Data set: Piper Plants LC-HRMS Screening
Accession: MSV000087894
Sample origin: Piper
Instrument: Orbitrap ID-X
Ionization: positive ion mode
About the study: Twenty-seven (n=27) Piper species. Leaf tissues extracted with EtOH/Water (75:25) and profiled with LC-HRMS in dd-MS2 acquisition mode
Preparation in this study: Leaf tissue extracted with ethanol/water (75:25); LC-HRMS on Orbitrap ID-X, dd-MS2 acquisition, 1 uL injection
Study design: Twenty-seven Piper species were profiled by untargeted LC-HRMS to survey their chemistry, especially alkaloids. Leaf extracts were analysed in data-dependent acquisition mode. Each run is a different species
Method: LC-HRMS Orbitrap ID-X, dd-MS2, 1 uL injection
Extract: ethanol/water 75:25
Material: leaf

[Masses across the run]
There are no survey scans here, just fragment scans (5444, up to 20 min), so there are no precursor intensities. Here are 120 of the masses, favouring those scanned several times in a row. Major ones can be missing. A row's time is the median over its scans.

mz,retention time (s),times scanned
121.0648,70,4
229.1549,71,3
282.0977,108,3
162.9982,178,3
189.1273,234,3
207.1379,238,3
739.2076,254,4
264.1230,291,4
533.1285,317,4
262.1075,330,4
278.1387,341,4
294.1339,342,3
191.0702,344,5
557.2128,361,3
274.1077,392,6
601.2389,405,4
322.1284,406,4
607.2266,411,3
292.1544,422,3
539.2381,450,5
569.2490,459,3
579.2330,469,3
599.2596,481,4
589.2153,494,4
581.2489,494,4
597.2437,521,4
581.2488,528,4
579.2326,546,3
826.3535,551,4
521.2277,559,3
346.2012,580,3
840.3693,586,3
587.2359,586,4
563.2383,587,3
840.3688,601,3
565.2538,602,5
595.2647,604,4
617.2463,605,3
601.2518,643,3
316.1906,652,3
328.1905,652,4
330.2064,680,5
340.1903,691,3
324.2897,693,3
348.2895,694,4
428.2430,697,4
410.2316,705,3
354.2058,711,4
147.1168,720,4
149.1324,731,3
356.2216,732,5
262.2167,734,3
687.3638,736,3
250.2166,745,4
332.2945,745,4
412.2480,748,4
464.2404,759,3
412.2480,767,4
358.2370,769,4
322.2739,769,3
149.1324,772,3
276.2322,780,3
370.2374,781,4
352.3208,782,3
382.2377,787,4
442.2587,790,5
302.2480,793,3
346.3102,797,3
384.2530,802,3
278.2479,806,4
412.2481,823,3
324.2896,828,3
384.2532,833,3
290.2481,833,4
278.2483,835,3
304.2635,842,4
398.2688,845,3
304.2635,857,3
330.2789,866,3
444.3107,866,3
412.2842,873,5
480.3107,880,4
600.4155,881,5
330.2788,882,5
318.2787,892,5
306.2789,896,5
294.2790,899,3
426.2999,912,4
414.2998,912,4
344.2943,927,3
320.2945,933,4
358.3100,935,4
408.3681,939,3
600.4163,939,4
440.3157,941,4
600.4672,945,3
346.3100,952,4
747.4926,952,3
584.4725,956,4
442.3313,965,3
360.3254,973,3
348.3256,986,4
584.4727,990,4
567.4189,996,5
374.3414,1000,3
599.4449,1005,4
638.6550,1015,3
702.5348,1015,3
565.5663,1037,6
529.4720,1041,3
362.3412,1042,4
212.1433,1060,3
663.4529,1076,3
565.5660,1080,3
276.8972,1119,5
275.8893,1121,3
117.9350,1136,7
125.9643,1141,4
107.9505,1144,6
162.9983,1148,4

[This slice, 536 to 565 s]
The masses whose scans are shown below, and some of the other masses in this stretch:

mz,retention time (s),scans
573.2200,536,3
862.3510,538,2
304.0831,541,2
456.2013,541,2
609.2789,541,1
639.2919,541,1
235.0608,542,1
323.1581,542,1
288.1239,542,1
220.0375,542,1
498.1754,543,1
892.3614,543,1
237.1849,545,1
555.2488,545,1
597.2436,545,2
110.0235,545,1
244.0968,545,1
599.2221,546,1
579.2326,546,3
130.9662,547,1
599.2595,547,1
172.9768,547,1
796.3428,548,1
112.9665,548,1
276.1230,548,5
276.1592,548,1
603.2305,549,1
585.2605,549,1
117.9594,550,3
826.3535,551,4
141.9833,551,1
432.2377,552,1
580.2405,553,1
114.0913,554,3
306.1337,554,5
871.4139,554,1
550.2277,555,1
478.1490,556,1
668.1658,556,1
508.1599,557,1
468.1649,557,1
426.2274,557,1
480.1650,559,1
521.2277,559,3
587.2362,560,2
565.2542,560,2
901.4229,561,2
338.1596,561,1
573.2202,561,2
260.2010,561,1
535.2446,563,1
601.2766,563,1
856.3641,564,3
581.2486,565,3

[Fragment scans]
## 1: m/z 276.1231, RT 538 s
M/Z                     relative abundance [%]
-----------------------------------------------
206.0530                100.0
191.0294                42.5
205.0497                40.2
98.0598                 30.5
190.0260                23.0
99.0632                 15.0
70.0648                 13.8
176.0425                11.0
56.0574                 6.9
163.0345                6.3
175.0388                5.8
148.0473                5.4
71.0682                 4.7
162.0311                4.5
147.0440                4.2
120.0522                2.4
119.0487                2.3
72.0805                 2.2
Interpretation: Ion formula C15H18NO4+; adduct and structure open. Much of the strong signal is not assigned to this ion.

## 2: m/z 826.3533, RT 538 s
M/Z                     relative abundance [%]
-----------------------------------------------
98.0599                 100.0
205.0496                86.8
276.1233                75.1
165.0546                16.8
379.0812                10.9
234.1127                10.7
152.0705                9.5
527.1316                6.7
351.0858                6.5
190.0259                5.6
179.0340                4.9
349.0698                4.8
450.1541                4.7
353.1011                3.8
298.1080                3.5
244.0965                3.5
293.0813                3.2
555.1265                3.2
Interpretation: Low-mass fragments fit 152.0705 C8H10NO2+, 98.0599 C5H8NO+.

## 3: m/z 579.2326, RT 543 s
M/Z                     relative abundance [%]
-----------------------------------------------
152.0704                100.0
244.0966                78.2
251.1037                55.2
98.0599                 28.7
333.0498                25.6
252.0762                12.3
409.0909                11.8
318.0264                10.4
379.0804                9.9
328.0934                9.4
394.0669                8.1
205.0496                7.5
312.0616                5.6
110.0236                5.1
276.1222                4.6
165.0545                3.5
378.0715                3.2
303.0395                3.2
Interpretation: Low-mass fragments fit 152.0704 C8H10NO2+, 110.0236 C5H4NO2+, 98.0599 C5H8NO+.

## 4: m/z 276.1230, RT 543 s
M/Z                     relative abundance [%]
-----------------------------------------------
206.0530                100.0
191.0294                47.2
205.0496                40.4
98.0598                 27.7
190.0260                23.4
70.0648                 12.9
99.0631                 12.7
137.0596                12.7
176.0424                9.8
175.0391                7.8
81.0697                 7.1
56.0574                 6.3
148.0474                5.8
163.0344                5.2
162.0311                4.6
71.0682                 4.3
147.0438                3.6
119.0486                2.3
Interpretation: Ion formula C15H18NO4+; adduct and structure open. Much of the strong signal is not assigned to this ion.

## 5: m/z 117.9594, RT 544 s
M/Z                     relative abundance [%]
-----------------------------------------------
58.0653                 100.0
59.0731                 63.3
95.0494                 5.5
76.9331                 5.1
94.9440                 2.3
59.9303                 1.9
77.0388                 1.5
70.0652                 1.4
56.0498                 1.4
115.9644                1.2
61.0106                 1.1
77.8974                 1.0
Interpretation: Not annotated.

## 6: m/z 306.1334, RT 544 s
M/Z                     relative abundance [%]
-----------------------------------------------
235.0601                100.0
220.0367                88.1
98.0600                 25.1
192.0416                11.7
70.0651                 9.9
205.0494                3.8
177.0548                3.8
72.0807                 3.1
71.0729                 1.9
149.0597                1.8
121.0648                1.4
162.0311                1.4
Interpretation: Ion formula C16H20NO5+; adduct and structure open.
Peak assignments: m/z 70.0651 C4H8N+; m/z 98.0600 C5H8NO+; m/z 192.0416 C10H8O4+•; m/z 220.0367 C11H8O5+•; m/z 235.0601 C12H11O5+ (C4H9N lost)

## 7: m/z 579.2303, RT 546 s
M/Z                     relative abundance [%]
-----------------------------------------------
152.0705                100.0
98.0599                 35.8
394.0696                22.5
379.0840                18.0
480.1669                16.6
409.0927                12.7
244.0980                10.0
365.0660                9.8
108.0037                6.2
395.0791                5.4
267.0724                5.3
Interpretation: Ion C33H34F3N2O2S+; neutral C33H33F3N2O2S, RDBE 17; structure open.
Peak assignments: m/z 98.0599 C5H8NO+; m/z 152.0705 C8H10NO2+; m/z 244.0980 C9H17F3NOS+; m/z 394.0696 C22H14F2NO2S+; m/z 409.0927 C23H17F2NO2S+•

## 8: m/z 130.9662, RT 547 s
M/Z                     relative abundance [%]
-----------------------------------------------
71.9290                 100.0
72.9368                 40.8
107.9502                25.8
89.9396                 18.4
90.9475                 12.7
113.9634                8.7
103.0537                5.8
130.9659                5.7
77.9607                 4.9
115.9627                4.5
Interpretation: Likely inorganic or metal-containing ion.

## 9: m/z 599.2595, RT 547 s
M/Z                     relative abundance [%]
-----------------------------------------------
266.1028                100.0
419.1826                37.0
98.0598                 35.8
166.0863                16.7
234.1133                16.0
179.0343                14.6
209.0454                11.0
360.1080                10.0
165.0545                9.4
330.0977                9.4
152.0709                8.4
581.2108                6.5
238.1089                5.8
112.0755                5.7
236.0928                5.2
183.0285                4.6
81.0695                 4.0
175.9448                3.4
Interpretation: Low-mass fragments fit 166.0863 C9H12NO2+, 112.0755 C6H10NO+, 98.0598 C5H8NO+.

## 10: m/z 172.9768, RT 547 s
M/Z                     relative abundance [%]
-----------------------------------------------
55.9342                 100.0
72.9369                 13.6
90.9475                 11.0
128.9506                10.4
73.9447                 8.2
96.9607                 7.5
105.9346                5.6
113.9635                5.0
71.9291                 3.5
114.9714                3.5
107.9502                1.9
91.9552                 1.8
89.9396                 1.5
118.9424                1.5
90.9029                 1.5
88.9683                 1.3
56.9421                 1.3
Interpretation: Likely inorganic or metal-containing ion.

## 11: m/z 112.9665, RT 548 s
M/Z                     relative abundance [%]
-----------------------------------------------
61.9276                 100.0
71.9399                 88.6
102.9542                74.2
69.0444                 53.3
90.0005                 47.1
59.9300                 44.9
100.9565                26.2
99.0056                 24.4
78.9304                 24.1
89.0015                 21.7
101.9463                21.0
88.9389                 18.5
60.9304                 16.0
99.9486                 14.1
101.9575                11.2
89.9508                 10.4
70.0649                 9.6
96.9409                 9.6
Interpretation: Likely inorganic or metal-containing ion.

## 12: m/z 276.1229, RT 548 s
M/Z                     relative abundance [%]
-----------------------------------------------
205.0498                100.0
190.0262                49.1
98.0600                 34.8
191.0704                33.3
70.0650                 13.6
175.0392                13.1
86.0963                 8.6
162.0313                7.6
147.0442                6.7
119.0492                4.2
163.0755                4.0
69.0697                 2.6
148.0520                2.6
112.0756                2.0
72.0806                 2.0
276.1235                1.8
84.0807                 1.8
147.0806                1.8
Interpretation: Ion formula C15H18NO4+; adduct and structure open.
Peak assignments: m/z 70.0650 C4H8N+; m/z 86.0963 C5H12N+; m/z 98.0600 C5H8NO+; m/z 119.0492 C8H7O+; m/z 147.0442 C9H7O2+; m/z 175.0392 C10H7O3+; m/z 190.0262 C10H6O4+•; m/z 191.0704 C11H11O3+ (C4H7NO lost); m/z 205.0498 C11H9O4+ (C4H9N lost); m/z 276.1235 C15H18NO4+ precursor

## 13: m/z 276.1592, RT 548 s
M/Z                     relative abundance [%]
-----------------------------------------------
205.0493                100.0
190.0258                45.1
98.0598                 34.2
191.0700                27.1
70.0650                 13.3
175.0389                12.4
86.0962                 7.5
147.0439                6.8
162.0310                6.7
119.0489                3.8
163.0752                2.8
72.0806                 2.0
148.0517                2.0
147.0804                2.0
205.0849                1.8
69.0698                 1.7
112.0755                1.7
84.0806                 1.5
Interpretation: Ion C16H22NO3+, likely [M+H]+ of C16H21NO3; structure open. Much of the strong signal is not assigned to this ion.

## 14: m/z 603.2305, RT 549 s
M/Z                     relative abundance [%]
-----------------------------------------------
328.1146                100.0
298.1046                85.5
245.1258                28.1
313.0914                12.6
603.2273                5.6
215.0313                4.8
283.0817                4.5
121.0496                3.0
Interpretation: Ion C31H36N2NaO9+, likely [M+Na]+ of C31H36N2O9; structure open.
Structure candidates for C31H36N2O9 [M+Na]+, most likely first: COc1cc2c(cc1C1C(C(=O)N3CCCC3)C(c3cc4c(c(OC)c3OC)OCO4)C1C(=O)N1CCCC1)OCO2 17%; COc1cc2c(cc1C1C(C(=O)N3CCCC3)C(c3cc4c(cc3OC)OCO4)C1C(=O)N1CCC(OC)C1)OCO2 5%; not listed 78%
Peak assignments: m/z 215.0313 C10H8NaO4+; m/z 245.1258 C12H18N2NaO2+; m/z 283.0817 C13H15O7+; m/z 298.1046 C15H17NNaO4+; m/z 313.0914 C14H17O8+; m/z 328.1146 C16H19NNaO5+; m/z 603.2273 C31H36N2NaO9+ precursor

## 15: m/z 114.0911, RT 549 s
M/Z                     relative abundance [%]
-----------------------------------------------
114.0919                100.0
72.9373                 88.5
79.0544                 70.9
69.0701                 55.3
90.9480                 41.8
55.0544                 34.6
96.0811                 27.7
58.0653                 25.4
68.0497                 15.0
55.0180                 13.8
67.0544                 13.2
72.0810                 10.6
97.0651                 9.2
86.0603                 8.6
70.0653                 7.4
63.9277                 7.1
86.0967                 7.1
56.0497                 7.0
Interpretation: Ion C6H12NO+, likely [M+H]+ of C6H11NO; structure open.
Structure candidates, most likely first: Caprolactam, OC1=NCCCCC1 as [M+H]+ 12%; Aminocaproic acid, NCCCCCC(=O)O as [M+H-H2O]+ 4%; Leucine, CC(C)CC(N)C(=O)O as [M+H-H2O]+ 4%; 3-iminohexan-2-one, CCCC(=N)C(C)=O as [M+H]+ 3%; not listed 77%
Peak assignments: m/z 55.0180 C3H3O+ (C3H9N lost); m/z 55.0544 C4H7+ (C2H5NO lost); m/z 56.0497 C3H6N+ (C3H6O lost); m/z 58.0653 C3H8N+ (C3H4O lost); m/z 67.0544 C5H7+ (CH5NO lost); m/z 68.0497 C4H6N+ (C2H6O lost); m/z 69.0701 C5H9+ (CH3NO lost); m/z 70.0653 C4H8N+ (C2H4O lost); m/z 72.0810 C4H10N+ (C2H2O lost); m/z 79.0544 C6H7+ (H2O + NH3 lost); m/z 86.0603 C4H8NO+ (C2H4 lost); m/z 86.0967 C5H12N+ (CO lost); m/z 96.0811 C6H10N+ (H2O lost); m/z 97.0651 C6H9O+ (NH3 lost); m/z 114.0919 C6H12NO+ precursor

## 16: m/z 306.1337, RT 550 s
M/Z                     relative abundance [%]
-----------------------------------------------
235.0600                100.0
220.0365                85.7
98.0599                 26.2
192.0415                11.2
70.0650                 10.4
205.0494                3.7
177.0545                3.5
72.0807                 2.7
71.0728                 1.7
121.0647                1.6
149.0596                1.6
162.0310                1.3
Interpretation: Ion formula C16H20NO5+; adduct and structure open.
Peak assignments: m/z 70.0650 C4H8N+; m/z 98.0599 C5H8NO+; m/z 192.0415 C10H8O4+•; m/z 220.0365 C11H8O5+•; m/z 235.0600 C12H11O5+ (C4H9N lost)

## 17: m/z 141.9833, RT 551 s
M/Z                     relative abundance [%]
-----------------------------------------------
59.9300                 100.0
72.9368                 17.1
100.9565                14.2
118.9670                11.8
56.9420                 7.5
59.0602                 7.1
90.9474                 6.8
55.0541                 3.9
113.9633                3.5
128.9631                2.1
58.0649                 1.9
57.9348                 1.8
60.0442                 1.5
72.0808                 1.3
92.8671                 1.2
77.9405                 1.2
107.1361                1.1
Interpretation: Likely inorganic or metal-containing ion.

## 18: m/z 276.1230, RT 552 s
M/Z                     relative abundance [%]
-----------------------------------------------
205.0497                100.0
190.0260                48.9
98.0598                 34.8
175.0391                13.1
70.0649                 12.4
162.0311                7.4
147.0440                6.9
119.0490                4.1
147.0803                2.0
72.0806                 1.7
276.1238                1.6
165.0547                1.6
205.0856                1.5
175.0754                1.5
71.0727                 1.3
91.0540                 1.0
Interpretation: Ion formula C15H18NO4+; adduct and structure open.
Peak assignments: m/z 70.0649 C4H8N+; m/z 98.0598 C5H8NO+; m/z 119.0490 C8H7O+; m/z 147.0440 C9H7O2+; m/z 175.0391 C10H7O3+; m/z 190.0260 C10H6O4+•; m/z 205.0497 C11H9O4+ (C4H9N lost); m/z 276.1238 C15H18NO4+ precursor

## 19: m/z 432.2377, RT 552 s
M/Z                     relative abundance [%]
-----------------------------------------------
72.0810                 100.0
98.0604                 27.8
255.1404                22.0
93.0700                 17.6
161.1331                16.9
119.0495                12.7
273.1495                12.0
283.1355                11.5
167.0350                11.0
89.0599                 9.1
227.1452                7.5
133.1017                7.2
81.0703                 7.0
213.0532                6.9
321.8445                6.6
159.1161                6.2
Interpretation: Best ion formula, uncertain: C24H34NO6+. This scan alone may not settle the call.
Peak assignments: m/z 72.0810 C4H10N+; m/z 81.0703 C6H9+; m/z 93.0700 C7H9+; m/z 98.0604 C5H8NO+; m/z 119.0495 C8H7O+; m/z 133.1017 C10H13+; m/z 159.1161 C12H15+; m/z 161.1331 C12H17+; m/z 213.0532 C13H9O3+; m/z 283.1355 C21H17N+•

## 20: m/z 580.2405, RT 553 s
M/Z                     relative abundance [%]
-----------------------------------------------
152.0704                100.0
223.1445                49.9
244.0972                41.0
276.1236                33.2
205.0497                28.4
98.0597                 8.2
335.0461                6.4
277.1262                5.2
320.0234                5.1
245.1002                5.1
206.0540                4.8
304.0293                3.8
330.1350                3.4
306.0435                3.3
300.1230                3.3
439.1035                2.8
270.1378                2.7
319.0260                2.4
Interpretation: Low-mass fragments fit 152.0704 C8H10NO2+, 98.0597 C5H8NO+.

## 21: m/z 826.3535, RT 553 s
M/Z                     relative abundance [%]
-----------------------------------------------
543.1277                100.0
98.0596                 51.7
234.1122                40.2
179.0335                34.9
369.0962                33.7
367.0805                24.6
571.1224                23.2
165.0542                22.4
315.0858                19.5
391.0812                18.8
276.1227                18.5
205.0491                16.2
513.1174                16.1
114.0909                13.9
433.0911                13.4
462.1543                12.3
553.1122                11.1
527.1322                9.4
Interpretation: Low-mass fragments fit 114.0909 C6H12NO+, 98.0596 C5H8NO+.

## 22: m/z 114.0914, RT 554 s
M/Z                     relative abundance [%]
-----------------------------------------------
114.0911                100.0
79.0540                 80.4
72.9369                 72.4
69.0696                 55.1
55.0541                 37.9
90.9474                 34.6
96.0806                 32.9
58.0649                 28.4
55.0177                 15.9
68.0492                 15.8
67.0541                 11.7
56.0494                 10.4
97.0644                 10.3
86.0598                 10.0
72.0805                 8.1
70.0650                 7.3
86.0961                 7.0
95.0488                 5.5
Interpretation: Ion C6H12NO+, likely [M+H]+ of C6H11NO; structure open.
Structure candidates, most likely first: Caprolactam, OC1=NCCCCC1 as [M+H]+ 12%; Aminocaproic acid, NCCCCCC(=O)O as [M+H-H2O]+ 4%; Leucine, CC(C)CC(N)C(=O)O as [M+H-H2O]+ 4%; 3-iminohexan-2-one, CCCC(=N)C(C)=O as [M+H]+ 3%; not listed 77%
Peak assignments: m/z 55.0177 C3H3O+ (C3H9N lost); m/z 55.0541 C4H7+ (C2H5NO lost); m/z 56.0494 C3H6N+ (C3H6O lost); m/z 58.0649 C3H8N+ (C3H4O lost); m/z 67.0541 C5H7+ (CH5NO lost); m/z 68.0492 C4H6N+ (C2H6O lost); m/z 69.0696 C5H9+ (CH3NO lost); m/z 70.0650 C4H8N+ (C2H4O lost); m/z 72.0805 C4H10N+ (C2H2O lost); m/z 79.0540 C6H7+ (H2O + NH3 lost); m/z 86.0598 C4H8NO+ (C2H4 lost); m/z 86.0961 C5H12N+ (CO lost); m/z 96.0806 C6H10N+ (H2O lost); m/z 97.0644 C6H9O+ (NH3 lost); m/z 114.0911 C6H12NO+ precursor

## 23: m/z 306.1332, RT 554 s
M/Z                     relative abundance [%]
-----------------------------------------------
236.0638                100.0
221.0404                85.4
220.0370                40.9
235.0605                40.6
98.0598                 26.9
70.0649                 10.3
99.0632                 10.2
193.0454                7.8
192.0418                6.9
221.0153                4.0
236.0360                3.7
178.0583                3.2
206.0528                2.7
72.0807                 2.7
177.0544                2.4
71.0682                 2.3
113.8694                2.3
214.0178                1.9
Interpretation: Ion formula C16H20NO5+; adduct and structure open. Much of the strong signal is not assigned to this ion.

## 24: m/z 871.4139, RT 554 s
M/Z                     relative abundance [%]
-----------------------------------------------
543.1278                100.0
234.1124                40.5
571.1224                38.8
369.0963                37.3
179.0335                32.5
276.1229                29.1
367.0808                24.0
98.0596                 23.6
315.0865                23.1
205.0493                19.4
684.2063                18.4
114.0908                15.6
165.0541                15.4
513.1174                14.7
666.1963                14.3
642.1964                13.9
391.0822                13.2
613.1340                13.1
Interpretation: Low-mass fragments fit 114.0908 C6H12NO+, 98.0596 C5H8NO+.

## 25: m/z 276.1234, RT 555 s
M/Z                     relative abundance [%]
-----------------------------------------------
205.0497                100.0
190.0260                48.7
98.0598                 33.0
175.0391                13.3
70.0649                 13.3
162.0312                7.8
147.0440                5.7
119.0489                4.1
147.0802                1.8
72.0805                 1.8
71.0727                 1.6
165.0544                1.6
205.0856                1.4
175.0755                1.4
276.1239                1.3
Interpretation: Ion formula C15H18NO4+; adduct and structure open.
Peak assignments: m/z 70.0649 C4H8N+; m/z 98.0598 C5H8NO+; m/z 119.0489 C8H7O+; m/z 147.0440 C9H7O2+; m/z 175.0391 C10H7O3+; m/z 190.0260 C10H6O4+•; m/z 205.0497 C11H9O4+ (C4H9N lost); m/z 276.1239 C15H18NO4+ precursor

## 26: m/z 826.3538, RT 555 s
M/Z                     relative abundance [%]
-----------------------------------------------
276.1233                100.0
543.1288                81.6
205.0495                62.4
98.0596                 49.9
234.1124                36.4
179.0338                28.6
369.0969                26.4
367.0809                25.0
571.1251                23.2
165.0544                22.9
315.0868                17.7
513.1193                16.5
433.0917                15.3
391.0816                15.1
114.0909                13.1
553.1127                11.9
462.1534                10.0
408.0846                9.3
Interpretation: Low-mass fragments fit 114.0909 C6H12NO+, 98.0596 C5H8NO+.

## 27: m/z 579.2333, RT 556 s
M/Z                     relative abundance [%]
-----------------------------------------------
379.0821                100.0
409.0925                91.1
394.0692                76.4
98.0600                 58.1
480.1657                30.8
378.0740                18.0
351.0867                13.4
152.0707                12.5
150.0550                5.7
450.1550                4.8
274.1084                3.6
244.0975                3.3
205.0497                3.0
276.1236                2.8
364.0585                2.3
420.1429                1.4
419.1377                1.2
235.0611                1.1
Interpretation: Low-mass fragments fit 152.0707 C8H10NO2+, 98.0600 C5H8NO+.

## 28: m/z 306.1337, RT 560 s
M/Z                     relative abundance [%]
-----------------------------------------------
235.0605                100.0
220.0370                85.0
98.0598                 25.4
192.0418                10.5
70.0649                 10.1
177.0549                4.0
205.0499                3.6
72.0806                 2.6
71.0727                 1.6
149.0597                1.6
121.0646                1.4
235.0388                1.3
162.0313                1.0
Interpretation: Ion formula C16H20NO5+; adduct and structure open.
Peak assignments: m/z 70.0649 C4H8N+; m/z 98.0598 C5H8NO+; m/z 192.0418 C10H8O4+•; m/z 220.0370 C11H8O5+•; m/z 235.0605 C12H11O5+ (C4H9N lost)

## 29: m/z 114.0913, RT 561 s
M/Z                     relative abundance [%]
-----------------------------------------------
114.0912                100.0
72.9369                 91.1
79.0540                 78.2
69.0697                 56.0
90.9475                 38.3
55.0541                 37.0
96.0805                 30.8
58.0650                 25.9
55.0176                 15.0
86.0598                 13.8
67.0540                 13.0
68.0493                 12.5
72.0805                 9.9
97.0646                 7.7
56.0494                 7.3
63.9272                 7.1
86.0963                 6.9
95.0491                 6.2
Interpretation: Ion C6H12NO+, likely [M+H]+ of C6H11NO; structure open.
Structure candidates, most likely first: Caprolactam, OC1=NCCCCC1 as [M+H]+ 12%; Aminocaproic acid, NCCCCCC(=O)O as [M+H-H2O]+ 4%; Leucine, CC(C)CC(N)C(=O)O as [M+H-H2O]+ 4%; 3-iminohexan-2-one, CCCC(=N)C(C)=O as [M+H]+ 3%; not listed 77%
Peak assignments: m/z 55.0176 C3H3O+ (C3H9N lost); m/z 55.0541 C4H7+ (C2H5NO lost); m/z 56.0494 C3H6N+ (C3H6O lost); m/z 58.0650 C3H8N+ (C3H4O lost); m/z 67.0540 C5H7+ (CH5NO lost); m/z 68.0493 C4H6N+ (C2H6O lost); m/z 69.0697 C5H9+ (CH3NO lost); m/z 72.0805 C4H10N+ (C2H2O lost); m/z 79.0540 C6H7+ (H2O + NH3 lost); m/z 86.0598 C4H8NO+ (C2H4 lost); m/z 86.0963 C5H12N+ (CO lost); m/z 96.0805 C6H10N+ (H2O lost); m/z 97.0646 C6H9O+ (NH3 lost); m/z 114.0912 C6H12NO+ precursor

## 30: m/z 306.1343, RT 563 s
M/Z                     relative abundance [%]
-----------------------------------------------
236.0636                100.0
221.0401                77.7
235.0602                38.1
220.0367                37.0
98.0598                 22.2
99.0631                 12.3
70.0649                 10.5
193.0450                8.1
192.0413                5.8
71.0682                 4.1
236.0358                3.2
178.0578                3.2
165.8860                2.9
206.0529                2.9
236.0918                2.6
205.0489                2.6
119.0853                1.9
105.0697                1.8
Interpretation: Ion formula C16H20NO5+; adduct and structure open. Much of the strong signal is not assigned to this ion.

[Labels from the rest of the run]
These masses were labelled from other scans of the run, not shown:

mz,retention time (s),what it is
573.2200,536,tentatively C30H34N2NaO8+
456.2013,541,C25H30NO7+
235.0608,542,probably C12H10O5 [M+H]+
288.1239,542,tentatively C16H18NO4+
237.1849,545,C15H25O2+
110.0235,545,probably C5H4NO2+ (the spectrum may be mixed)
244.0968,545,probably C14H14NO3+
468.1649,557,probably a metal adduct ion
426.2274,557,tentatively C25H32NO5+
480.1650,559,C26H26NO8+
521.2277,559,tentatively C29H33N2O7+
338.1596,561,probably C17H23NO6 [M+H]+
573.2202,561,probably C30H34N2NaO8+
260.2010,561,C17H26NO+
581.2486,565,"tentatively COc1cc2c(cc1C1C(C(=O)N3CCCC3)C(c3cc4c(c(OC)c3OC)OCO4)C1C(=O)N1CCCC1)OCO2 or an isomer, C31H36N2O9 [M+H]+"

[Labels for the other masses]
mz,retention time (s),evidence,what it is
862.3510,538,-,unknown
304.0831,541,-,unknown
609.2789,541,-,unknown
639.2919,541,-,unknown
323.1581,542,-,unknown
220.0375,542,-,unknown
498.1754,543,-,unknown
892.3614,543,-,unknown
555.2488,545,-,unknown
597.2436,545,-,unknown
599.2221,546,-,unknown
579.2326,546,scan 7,C33H34F3N2O2S+
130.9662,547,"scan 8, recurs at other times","probably an inorganic or metal-containing ion (perhaps background, or a peak's tail)"
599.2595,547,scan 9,unknown
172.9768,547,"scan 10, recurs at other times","probably an inorganic or metal-containing ion (perhaps background, or a peak's tail)"
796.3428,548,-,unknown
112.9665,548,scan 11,probably an inorganic or metal-containing ion
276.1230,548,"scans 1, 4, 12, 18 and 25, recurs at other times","probably C15H18NO4+ (the spectrum may be mixed) (perhaps background, or a peak's tail)"
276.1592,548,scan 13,probably C16H21NO3 [M+H]+ (the spectrum may be mixed)
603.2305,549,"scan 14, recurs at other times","probably C31H36N2O9 [M+Na]+ (perhaps background, or a peak's tail)"
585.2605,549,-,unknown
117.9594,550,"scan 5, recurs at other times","unknown (perhaps background, or a peak's tail)"
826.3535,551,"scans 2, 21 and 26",unknown
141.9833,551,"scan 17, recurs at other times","probably an inorganic or metal-containing ion (perhaps background, or a peak's tail)"
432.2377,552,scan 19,tentatively C24H34NO6+
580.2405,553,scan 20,unknown
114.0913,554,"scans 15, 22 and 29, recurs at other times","probably C6H11NO [M+H]+ (perhaps background, or a peak's tail)"
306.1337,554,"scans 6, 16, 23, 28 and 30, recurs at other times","C16H20NO5+ (perhaps background, or a peak's tail)"
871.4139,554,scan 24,unknown
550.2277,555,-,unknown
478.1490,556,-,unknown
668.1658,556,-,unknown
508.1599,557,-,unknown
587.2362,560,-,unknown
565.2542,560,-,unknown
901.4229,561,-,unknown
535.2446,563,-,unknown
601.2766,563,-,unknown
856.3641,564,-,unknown